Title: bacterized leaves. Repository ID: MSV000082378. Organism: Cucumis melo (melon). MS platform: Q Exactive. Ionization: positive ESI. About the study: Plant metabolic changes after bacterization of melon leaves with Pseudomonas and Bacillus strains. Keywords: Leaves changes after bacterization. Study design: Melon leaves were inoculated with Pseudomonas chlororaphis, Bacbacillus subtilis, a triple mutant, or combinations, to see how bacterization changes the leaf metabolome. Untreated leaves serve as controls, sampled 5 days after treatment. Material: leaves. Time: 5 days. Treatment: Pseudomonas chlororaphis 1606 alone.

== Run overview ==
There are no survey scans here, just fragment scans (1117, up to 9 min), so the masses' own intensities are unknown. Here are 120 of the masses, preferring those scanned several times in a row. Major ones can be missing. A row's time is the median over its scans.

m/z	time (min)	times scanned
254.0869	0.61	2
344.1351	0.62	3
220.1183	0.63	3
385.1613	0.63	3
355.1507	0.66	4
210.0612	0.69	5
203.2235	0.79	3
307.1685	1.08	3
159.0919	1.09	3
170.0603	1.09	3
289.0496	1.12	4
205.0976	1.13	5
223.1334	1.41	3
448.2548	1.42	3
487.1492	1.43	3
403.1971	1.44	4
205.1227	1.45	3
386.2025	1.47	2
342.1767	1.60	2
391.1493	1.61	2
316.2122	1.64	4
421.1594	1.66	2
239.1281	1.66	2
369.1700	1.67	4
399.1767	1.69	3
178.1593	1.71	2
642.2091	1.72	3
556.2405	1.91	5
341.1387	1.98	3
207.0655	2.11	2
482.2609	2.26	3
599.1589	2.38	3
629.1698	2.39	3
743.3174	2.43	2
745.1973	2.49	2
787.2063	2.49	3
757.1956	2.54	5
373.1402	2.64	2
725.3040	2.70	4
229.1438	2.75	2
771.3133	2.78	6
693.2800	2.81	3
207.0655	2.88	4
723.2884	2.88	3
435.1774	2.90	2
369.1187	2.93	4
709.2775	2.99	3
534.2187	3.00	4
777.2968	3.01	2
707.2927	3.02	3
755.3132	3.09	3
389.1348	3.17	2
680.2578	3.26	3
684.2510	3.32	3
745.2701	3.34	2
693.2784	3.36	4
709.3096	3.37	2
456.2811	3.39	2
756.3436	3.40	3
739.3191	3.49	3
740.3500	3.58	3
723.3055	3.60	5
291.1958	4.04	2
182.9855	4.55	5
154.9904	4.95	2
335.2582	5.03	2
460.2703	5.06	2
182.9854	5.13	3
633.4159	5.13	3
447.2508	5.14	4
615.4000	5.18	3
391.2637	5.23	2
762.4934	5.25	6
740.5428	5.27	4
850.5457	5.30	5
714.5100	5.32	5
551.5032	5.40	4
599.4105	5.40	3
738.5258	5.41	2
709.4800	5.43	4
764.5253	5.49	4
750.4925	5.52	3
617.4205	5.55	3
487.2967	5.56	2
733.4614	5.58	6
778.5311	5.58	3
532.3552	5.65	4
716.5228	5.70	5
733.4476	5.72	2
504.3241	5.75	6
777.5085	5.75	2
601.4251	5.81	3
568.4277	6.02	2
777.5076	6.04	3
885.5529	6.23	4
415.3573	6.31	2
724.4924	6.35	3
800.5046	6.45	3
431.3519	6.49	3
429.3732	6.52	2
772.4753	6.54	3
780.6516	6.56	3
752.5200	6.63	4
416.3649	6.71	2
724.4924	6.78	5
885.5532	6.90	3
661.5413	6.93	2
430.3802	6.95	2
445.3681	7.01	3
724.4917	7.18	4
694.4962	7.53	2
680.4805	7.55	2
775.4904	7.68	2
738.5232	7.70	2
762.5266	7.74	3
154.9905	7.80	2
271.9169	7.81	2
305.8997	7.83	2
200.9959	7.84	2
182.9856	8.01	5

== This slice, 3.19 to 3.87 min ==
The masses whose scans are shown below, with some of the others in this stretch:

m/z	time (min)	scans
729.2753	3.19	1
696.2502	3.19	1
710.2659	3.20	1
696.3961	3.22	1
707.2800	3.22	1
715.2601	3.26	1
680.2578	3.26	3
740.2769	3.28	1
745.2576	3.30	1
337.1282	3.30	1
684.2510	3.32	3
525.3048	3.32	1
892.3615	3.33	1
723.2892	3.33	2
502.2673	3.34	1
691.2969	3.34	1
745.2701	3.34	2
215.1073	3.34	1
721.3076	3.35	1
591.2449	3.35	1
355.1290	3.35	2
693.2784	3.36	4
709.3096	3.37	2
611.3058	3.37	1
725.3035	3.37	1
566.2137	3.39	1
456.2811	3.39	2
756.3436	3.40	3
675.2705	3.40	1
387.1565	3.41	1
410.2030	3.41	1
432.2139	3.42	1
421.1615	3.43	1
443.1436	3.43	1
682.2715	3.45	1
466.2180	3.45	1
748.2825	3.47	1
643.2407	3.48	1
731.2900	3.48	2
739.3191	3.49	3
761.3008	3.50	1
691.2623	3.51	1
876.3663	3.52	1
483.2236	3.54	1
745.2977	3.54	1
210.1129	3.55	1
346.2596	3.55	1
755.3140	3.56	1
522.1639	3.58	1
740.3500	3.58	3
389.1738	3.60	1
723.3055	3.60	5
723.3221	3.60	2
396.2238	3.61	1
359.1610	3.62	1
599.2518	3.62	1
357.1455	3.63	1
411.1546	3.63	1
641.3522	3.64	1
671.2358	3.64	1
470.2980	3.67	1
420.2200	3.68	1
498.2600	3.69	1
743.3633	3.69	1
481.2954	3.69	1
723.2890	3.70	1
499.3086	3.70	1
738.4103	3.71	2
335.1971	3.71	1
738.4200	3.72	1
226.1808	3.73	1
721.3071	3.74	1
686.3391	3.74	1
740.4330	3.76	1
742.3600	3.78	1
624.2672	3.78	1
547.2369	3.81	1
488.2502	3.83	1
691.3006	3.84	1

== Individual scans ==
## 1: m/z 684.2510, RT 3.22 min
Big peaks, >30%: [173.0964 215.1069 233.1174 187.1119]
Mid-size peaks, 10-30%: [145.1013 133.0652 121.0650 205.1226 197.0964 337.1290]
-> Tentative composition C31H42NO16+. (p = 0.66).
Fragment ions: 337.1290 C17H21O7+; 233.1174 C14H17O3+; 215.1069 C14H15O2+; 205.1226 C13H17O2+; 197.0964 C14H13O+; 187.1119 C13H15O+; 173.0964 C12H13O+; 145.1013 C11H13+; 133.0652 C9H9O+; 121.0650 C8H9O+

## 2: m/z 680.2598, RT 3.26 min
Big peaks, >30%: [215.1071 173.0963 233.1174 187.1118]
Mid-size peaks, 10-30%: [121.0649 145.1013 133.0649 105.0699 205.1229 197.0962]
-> Formula candidates: C36H39N3NaO9+, score 0.24; C25H46NO20+, score 0.19. Low-mass fragments fit 145.1013 C11H13+, 121.0649 C8H9O+, 105.0699 C8H9+.

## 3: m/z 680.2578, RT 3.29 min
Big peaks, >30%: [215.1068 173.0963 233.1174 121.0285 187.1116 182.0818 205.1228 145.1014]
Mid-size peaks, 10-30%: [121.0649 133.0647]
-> Formula candidates: C32H42NO15+, score 0.24. Low-mass fragments fit 145.1014 C11H13+, 121.0649 C8H9O+.

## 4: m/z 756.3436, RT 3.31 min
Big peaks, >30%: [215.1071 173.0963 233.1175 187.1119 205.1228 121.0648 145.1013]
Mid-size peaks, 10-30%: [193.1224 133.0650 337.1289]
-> Tentative composition C36H54NO16+. (p = 0.57).
Fragment ions: 337.1289 C17H21O7+; 233.1175 C14H17O3+; 215.1071 C14H15O2+; 205.1228 C13H17O2+; 193.1224 C12H17O2+; 187.1119 C13H15O+; 173.0963 C12H13O+; 145.1013 C11H13+; 133.0650 C9H9O+; 121.0648 C8H9O+

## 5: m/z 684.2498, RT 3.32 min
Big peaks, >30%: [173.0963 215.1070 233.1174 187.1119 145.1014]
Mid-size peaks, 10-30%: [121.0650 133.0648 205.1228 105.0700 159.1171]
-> Tentative composition C31H42NO16+. (p = 0.66).
Fragment ions: 233.1174 C14H17O3+; 215.1070 C14H15O2+; 205.1228 C13H17O2+; 187.1119 C13H15O+; 173.0963 C12H13O+; 159.1171 C12H15+; 145.1014 C11H13+; 133.0648 C9H9O+; 121.0650 C8H9O+; 105.0700 C8H9+

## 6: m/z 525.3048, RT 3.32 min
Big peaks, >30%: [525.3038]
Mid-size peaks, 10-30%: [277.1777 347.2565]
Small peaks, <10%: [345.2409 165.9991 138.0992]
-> Likely formula C26H46O9 ([M+Na]+, ion C26H46NaO9+). (p = 0.80). Class: Prenol lipids.
Structure candidates for C26H46O9 [M+Na]+, most likely first: C=CC(C)(CC(O)C=C(C)CCC=C(C)CCC(O)C(C)(C)O)OC1OC(CO)C(O)C(O)C1O (in silico) (12%); other (88%)
Fragment ions: 525.3038 C26H46NaO9+ (precursor); 347.2565 C20H36NaO3+; 345.2409 C20H34NaO3+; 277.1777 C15H26NaO3+

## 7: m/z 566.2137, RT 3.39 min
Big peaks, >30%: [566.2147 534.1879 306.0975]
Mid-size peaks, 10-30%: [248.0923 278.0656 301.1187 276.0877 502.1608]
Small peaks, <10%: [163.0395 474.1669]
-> Formula candidates: C29H32N3O9+, score 0.19. Precursor loses CH4O to 534.1879.

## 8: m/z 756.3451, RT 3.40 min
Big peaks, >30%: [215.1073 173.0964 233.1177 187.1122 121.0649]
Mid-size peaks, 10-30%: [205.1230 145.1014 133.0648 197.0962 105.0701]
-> Tentative composition C36H54NO16+. (p = 0.57).
Fragment ions: 233.1177 C14H17O3+; 215.1073 C14H15O2+; 205.1230 C13H17O2+; 197.0962 C14H13O+; 187.1122 C13H15O+; 173.0964 C12H13O+; 145.1014 C11H13+; 133.0648 C9H9O+; 121.0649 C8H9O+; 105.0701 C8H9+

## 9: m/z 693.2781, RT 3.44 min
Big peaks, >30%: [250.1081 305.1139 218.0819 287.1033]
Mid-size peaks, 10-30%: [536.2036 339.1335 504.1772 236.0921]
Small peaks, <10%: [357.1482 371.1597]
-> Tentative composition C35H41N4O11+. Another ion of the same compound would help confirm this. (p = 0.84).
Fragment ions: 536.2036 C28H30N3O8+; 504.1772 C27H26N3O7+; 371.1597 C20H23N2O5+; 357.1482 C24H21O3+; 339.1335 C19H19N2O4+; 305.1139 C15H17N2O5+; 287.1033 C15H15N2O4+; 250.1081 C13H16NO4+; 236.0921 C12H14NO4+; 218.0819 C12H12NO3+

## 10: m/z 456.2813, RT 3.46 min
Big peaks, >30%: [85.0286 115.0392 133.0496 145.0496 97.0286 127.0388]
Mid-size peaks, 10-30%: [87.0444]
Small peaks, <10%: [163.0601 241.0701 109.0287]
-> Tentatively CCCCCCCCOC1OC(COC2OC(C)C(O)C(O)C2O)C(O)C(O)C1O or a related isomer (C20H38O10, [M+NH4]+). (p = 0.52). Class: Fatty Acyls.
Fragment ions: 241.0701 C11H13O6+; 163.0601 C6H11O5+; 145.0496 C6H9O4+; 133.0496 C5H9O4+; 127.0388 C6H7O3+; 115.0392 C5H7O3+; 109.0287 C6H5O2+; 97.0286 C5H5O2+; 87.0444 C4H7O2+; 85.0286 C4H5O2+

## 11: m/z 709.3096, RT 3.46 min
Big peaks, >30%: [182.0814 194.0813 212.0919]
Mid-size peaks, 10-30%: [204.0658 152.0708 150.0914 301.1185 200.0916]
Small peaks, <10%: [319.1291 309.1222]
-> Low-mass fragments fit 152.0708 C8H10NO2+, 150.0914 C9H12NO+.

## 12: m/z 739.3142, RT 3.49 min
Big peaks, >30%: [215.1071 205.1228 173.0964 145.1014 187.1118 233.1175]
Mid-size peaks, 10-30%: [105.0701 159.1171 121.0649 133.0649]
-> Formula candidates: C43H47O11+, score 0.09. Low-mass fragments fit 159.1171 C12H15+, 145.1014 C11H13+, 121.0649 C8H9O+, 105.0701 C8H9+.

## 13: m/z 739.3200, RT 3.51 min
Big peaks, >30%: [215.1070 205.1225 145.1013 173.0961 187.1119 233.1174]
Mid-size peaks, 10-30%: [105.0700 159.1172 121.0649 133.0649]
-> Likely formula C36H50O16 ([M+H]+, ion C36H51O16+). Another ion of the same compound would help confirm this. (p = 0.79).
Fragment ions: 233.1174 C14H17O3+; 215.1070 C14H15O2+; 205.1225 C13H17O2+; 187.1119 C13H15O+; 173.0961 C12H13O+; 159.1172 C12H15+; 145.1013 C11H13+; 133.0649 C9H9O+; 121.0649 C8H9O+; 105.0700 C8H9+

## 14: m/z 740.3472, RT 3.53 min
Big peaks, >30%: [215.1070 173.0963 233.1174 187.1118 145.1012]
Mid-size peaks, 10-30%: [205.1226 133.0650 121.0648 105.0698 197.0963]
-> Tentative composition C36H54NO15+. (p = 0.64).
Fragment ions: 233.1174 C14H17O3+; 215.1070 C14H15O2+; 205.1226 C13H17O2+; 197.0963 C14H13O+; 187.1118 C13H15O+; 173.0963 C12H13O+; 145.1012 C11H13+; 133.0650 C9H9O+; 121.0648 C8H9O+; 105.0698 C8H9+

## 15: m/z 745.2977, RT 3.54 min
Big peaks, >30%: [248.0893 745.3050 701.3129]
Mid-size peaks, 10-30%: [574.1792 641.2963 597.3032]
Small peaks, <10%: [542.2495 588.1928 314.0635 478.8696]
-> Formula candidates: C36H51NaO13P+, score 0.17.

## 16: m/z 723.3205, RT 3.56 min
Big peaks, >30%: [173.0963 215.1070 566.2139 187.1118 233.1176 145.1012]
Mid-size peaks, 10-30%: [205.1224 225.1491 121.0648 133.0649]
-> Low-mass fragments fit 145.1012 C11H13+, 121.0648 C8H9O+.

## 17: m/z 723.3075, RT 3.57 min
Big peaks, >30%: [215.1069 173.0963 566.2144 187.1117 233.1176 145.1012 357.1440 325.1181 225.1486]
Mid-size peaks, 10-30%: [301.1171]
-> Low-mass fragments fit 145.1012 C11H13+.

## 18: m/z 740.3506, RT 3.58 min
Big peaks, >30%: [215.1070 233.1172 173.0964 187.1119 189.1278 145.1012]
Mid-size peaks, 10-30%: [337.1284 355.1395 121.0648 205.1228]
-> Tentative composition C36H54NO15+. (p = 0.64).
Fragment ions: 355.1395 C17H23O8+; 337.1284 C17H21O7+; 233.1172 C14H17O3+; 215.1070 C14H15O2+; 205.1228 C13H17O2+; 189.1278 C13H17O+; 187.1119 C13H15O+; 173.0964 C12H13O+; 145.1012 C11H13+; 121.0648 C8H9O+

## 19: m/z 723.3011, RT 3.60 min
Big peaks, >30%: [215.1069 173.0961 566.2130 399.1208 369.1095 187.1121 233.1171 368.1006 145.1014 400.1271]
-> Low-mass fragments fit 145.1014 C11H13+.

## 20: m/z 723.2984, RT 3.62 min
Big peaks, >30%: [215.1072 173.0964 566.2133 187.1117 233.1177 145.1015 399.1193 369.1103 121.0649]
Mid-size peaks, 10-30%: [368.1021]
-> Formula candidates: C37H48NaO13+, score 0.12. Low-mass fragments fit 145.1015 C11H13+, 121.0649 C8H9O+.

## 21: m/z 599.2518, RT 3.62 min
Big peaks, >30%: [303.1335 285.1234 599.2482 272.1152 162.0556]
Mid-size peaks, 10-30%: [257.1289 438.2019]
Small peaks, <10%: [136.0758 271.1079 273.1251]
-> Likely formula C33H34N4O7 ([M+H]+, ion C33H35N4O7+). (p = 0.86). Class: Tetrapyrroles and derivatives.
Structure candidates for C33H34N4O7 [M+H]+, most likely first: C=CC1=C(C)C(=Cc2[nH]c(C=C3N=C(C=C4NC(=O)C(C)=C4C4CO4)C(C)=C3CCC(=O)O)c(CCC(=O)O)c2C)NC1=O (in silico) (6%); C=CC1=C(C)C(=Cc2[nH]c(C(=O)c3[nH]c(C=C4NC(=O)C(C)=C4CCC(=O)O)c(CCC(=O)O)c3C)c(C)c2C=C)NC1=O (3%); C=CC1=C(C)C(=Cc2[nH]c(C(=O)c3[nH]c(C=C4NC(=O)C(C)=C4C=C)c(C)c3CCC(=O)O)c(CCC(=O)O)c2C)NC1=O (3%); other (88%)
Fragment ions: 599.2482 C33H35N4O7+ (precursor); 438.2019 C24H28N3O5+; 303.1335 C16H19N2O4+; 285.1234 C16H17N2O3+; 272.1152 C15H16N2O3+•; 271.1079 C15H15N2O3+; 257.1289 C15H17N2O2+; 162.0556 C9H8NO2+; 136.0758 C8H10NO+

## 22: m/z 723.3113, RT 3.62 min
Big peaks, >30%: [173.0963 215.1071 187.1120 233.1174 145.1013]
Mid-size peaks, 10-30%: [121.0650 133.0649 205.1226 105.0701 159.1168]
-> Formula candidates: C36H48N2NaO12+, score 0.12. Low-mass fragments fit 159.1168 C12H15+, 145.1013 C11H13+, 121.0650 C8H9O+, 105.0701 C8H9+.

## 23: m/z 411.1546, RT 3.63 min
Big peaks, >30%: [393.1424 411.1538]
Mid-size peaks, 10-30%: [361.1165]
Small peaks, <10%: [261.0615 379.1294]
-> Reads as metal adduct ion. (p = 0.71)

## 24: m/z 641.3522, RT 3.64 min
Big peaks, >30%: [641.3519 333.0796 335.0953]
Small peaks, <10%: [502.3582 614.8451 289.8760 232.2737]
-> Tentative composition C31H54NaO12+. (p = 0.74).
Fragment ions: 641.3519 C31H54NaO12+ (precursor); 335.0953 C11H20NaO10+; 333.0796 C11H18NaO10+

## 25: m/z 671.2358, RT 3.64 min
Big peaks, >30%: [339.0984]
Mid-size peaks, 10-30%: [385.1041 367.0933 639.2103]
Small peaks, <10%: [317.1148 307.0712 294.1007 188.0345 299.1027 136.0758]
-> Tentative composition C35H35N4O10+. (p = 0.70).
Fragment ions: 639.2103 C34H31N4O9+; 385.1041 C19H17N2O7+; 367.0933 C19H15N2O6+; 339.0984 C18H15N2O5+; 307.0712 C17H11N2O4+; 299.1027 C16H15N2O4+; 188.0345 C10H6NO3+

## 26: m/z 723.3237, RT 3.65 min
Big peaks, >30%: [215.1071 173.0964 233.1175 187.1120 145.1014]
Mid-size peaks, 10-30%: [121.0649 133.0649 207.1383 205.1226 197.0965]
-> Formula candidates: C36H51O15+, score 0.77. Top candidate: [M+H]+ of C36H50O15. Under C36H51O15+: assigned product ions: 233.1175 C14H17O3+, 215.1071 C14H15O2+, 207.1383 C13H19O2+, 205.1226 C13H17O2+, 197.0965 C14H13O+, 187.1120 C13H15O+, 173.0964 C12H13O+, 145.1014 C11H13+, 133.0649 C9H9O+, 121.0649 C8H9O+.

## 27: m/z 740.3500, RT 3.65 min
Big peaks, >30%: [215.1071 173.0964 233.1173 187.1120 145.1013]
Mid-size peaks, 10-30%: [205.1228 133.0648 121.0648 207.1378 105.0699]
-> Tentative composition C36H54NO15+. (p = 0.64).
Fragment ions: 233.1173 C14H17O3+; 215.1071 C14H15O2+; 207.1378 C13H19O2+; 205.1228 C13H17O2+; 187.1120 C13H15O+; 173.0964 C12H13O+; 145.1013 C11H13+; 133.0648 C9H9O+; 121.0648 C8H9O+; 105.0699 C8H9+

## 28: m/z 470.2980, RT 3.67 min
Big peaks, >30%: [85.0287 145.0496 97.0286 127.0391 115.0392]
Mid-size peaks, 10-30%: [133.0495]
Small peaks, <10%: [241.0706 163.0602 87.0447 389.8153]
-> Likely formula C21H40O10 ([M+NH4]+, ion C21H44NO10+). A better scan would help confirm this. (p = 0.74).
Fragment ions: 241.0706 C11H13O6+; 163.0602 C6H11O5+; 145.0496 C6H9O4+; 133.0495 C5H9O4+; 127.0391 C6H7O3+; 115.0392 C5H7O3+; 97.0286 C5H5O2+; 85.0287 C4H5O2+

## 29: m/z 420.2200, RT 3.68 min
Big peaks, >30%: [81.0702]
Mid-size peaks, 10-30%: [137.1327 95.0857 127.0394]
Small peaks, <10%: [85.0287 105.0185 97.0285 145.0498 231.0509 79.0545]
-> Formula candidates: C23H34NO4S+, score 0.19. Low-mass fragments fit 137.1327 C10H17+, 127.0394 C6H7O3+, 105.0185 C3H5O4+, 97.0285 C5H5O2+, 95.0857 C7H11+, 85.0287 C4H5O2+, 81.0702 C6H9+.

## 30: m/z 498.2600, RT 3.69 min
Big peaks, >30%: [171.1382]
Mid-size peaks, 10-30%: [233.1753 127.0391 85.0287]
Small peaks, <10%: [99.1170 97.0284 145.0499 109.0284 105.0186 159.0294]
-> Formula candidates: C27H36N3O6+, score 0.47; C23H42NNaO7P+, score 0.12. Low-mass fragments fit 171.1382 C10H19O2+, 145.0499 C6H9O4+, 127.0391 C6H7O3+, 109.0284 C6H5O2+, 105.0186 C3H5O4+, 99.1170 C7H15+, 97.0284 C5H5O2+, 85.0287 C4H5O2+.

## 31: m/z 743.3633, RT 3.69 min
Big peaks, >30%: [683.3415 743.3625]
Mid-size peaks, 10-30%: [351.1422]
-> Tentatively Cucurbitacin B 2-O-beta-D-glucoside, CC(=O)OC(C)(C)C=CC(=O)C(C)(O)C1C(O)CC2(C)C3CC=C4C(CC(OC5OC(CO)C(O)C(O)C5O)C(=O)C4(C)C)C3(C)C(=O)CC12C or a related isomer (C38H56O13, [M+Na]+). (p = 0.58). Class: Steroids and steroid derivatives.
Fragment ions: 743.3625 C38H56NaO13+ (precursor); 683.3415 C36H52NaO11+; 351.1422 C16H24NaO7+

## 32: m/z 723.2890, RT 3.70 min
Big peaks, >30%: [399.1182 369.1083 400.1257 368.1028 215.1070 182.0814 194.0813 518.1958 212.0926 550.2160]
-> No annotation.

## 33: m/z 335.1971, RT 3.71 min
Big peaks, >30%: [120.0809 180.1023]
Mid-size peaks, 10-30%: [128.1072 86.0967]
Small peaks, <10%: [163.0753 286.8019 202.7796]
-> Tentatively COC(=O)C(Cc1ccccc1)NC(=O)C(CC(C)C)NC(C)=O or a related isomer (C18H26N2O4, [M+H]+). (p = 0.63). Class: Carboxylic acids and derivatives.
Fragment ions: 180.1023 C10H14NO2+; 163.0753 C10H11O2+; 128.1072 C7H14NO+; 120.0809 C8H10N+; 86.0967 C5H12N+

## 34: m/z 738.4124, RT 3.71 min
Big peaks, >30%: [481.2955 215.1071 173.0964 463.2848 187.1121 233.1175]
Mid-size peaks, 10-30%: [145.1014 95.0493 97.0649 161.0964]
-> Appears at about the same time as scan 31, and the two masses fit one molecule, C38H56O13, as [M+Na]+ there and [M+NH4]+ here. Without that clue: Formula candidates: C44H56N3O7+, score 0.09. Low-mass fragments fit 145.1014 C11H13+, 97.0649 C6H9O+, 95.0493 C6H7O+.

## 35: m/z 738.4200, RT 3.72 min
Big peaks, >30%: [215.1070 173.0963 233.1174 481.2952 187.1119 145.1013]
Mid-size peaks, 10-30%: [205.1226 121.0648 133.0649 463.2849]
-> Formula candidates: C40H61NNaO10+, score 0.10. Low-mass fragments fit 145.1013 C11H13+, 121.0648 C8H9O+.

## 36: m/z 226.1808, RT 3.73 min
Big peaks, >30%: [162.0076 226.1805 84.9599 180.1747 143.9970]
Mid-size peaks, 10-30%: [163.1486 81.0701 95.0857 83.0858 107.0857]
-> Tentative composition C13H24NO2+.

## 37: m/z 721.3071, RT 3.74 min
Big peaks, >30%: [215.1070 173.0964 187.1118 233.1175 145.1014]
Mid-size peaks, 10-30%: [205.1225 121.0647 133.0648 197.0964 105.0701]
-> Formula candidates: C36H49O15+, score 0.80. Top candidate: [M+H]+ of C36H48O15. Under C36H49O15+: assigned ions: 233.1175 C14H17O3+, 215.1070 C14H15O2+, 205.1225 C13H17O2+, 197.0964 C14H13O+, 187.1118 C13H15O+, 173.0964 C12H13O+, 145.1014 C11H13+, 133.0648 C9H9O+, 121.0647 C8H9O+, 105.0701 C8H9+.

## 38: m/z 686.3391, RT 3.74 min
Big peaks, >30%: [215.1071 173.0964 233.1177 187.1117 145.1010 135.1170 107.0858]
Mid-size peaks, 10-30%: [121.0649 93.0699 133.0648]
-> Formula candidates: C33H52NO14+, score 0.71. Top candidate: [M+NH4]+ of C33H48O14. Under C33H52NO14+: assigned product ions: 233.1177 C14H17O3+, 215.1071 C14H15O2+, 187.1117 C13H15O+, 173.0964 C12H13O+, 145.1010 C11H13+, 135.1170 C10H15+, 133.0648 C9H9O+, 121.0649 C8H9O+, 107.0858 C8H11+, 93.0699 C7H9+.

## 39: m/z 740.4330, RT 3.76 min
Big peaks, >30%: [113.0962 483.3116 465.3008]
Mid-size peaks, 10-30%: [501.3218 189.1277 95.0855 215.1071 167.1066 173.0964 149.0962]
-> Formula candidates: C40H63NNaO10+, score 0.09. Low-mass fragments fit 149.0962 C10H13O+, 113.0962 C7H13O+, 95.0855 C7H11+.

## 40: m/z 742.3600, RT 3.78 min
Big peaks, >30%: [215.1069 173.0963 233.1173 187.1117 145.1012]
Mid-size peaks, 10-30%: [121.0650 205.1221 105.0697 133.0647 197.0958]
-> Formula candidates: C43H52NO10+, score 0.44. Low-mass fragments fit 145.1012 C11H13+, 121.0650 C8H9O+, 105.0697 C8H9+.

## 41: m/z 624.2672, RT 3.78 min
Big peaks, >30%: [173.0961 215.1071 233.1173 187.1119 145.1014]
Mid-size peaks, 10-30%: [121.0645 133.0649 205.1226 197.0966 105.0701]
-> Formula candidates: C30H42NO13+, score 0.42. Low-mass fragments fit 145.1014 C11H13+, 105.0701 C8H9+.

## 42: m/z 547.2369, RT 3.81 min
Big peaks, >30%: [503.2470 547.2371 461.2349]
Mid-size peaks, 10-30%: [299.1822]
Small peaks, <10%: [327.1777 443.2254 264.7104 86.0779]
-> Tentative composition C23H40NaO13+. (p = 0.59).
Fragment ions: 547.2371 C23H40NaO13+ (precursor); 503.2470 C22H40NaO11+; 461.2349 C20H38NaO10+; 327.1777 C15H28NaO6+; 299.1822 C14H28NaO5+

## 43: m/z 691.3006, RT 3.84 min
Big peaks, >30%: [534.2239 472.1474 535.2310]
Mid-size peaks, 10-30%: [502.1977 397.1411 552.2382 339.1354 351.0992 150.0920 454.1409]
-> Tentative composition C36H43N4O10+. (p = 0.59).
Fragment ions: 552.2382 C34H34NO6+; 534.2239 C29H32N3O7+; 502.1977 C28H28N3O6+; 472.1474 C23H24N2O9+•; 454.1409 C26H20N3O5+; 397.1411 C21H21N2O6+; 351.0992 C19H15N2O5+; 339.1354 C19H19N2O4+; 150.0920 C9H12NO+

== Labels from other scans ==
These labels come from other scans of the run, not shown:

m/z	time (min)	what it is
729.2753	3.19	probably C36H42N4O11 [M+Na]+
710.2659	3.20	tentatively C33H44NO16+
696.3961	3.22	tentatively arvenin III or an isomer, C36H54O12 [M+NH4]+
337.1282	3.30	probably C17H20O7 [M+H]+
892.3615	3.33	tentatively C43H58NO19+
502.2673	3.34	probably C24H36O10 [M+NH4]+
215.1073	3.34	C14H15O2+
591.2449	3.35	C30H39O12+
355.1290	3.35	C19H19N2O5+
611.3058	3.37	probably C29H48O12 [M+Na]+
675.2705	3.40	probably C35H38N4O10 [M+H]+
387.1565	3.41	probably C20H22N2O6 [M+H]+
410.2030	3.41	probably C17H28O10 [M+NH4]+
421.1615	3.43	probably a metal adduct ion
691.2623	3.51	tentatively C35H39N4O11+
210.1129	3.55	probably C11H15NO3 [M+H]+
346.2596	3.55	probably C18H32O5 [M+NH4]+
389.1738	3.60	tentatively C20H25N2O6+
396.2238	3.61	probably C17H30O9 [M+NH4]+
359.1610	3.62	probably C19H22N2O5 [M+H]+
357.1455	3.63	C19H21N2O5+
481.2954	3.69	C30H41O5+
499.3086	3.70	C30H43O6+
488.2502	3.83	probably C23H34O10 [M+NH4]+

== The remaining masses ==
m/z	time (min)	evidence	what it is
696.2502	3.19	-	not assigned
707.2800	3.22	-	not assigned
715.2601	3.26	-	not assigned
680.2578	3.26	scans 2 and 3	not assigned
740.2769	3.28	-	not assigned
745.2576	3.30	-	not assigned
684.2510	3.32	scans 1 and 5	tentatively C31H42NO16+
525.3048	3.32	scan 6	probably C26H46O9 [M+Na]+
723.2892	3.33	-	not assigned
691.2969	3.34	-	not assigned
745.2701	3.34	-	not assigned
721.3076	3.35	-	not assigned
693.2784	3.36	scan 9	tentatively C35H41N4O11+
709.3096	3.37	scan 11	not assigned
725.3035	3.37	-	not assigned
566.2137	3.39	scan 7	not assigned
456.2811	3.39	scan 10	tentatively CCCCCCCCOC1OC(COC2OC(C)C(O)C(O)C2O)C(O)C(O)C1O or an isomer, C20H38O10 [M+NH4]+
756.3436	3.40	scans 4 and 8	tentatively C36H54NO16+
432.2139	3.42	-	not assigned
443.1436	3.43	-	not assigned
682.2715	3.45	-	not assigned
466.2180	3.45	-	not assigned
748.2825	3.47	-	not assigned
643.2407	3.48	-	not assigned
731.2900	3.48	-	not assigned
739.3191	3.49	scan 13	probably C36H50O16 [M+H]+
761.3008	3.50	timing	probably [M+Na]+ of the molecule that gives 739.3191 (C36H50O16)
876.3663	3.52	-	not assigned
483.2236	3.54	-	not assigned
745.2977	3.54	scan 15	not assigned
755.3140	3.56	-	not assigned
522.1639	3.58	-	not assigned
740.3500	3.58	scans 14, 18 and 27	tentatively C36H54NO15+
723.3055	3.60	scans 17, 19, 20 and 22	not assigned
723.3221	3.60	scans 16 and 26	not assigned
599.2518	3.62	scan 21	probably C33H34N4O7 [M+H]+
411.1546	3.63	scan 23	probably a metal adduct ion
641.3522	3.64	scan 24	tentatively C31H54NaO12+
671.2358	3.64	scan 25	tentatively C35H35N4O10+
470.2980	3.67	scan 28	probably C21H40O10 [M+NH4]+
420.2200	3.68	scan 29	not assigned
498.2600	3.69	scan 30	not assigned
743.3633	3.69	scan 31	tentatively Cucurbitacin B 2-O-beta-D-glucoside or an isomer, C38H56O13 [M+Na]+
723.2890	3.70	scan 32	not assigned
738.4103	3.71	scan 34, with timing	probably [M+NH4]+ of the molecule that gives 743.3633 (tentatively Cucurbitacin B 2-O-beta-D-glucoside or an isomer)
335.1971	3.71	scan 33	tentatively COC(=O)C(Cc1ccccc1)NC(=O)C(CC(C)C)NC(C)=O or an isomer, C18H26N2O4 [M+H]+
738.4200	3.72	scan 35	not assigned
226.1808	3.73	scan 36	tentatively C13H24NO2+
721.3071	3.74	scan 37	not assigned
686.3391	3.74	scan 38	not assigned
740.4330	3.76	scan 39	not assigned
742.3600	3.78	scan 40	not assigned
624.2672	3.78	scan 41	not assigned
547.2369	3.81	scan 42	tentatively C23H40NaO13+
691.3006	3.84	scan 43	tentatively C36H43N4O10+

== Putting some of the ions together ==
- At 3.49 min, 2 masses probably come from one molecule, C36H50O16: 739.3191 [M+H]+ and 761.3008 [M+Na]+.
- At 3.69 min, 2 masses probably come from one molecule, tentatively Cucurbitacin B 2-O-beta-D-glucoside or an isomer (C38H56O13): 743.3633 [M+Na]+ and 738.4103 [M+NH4]+.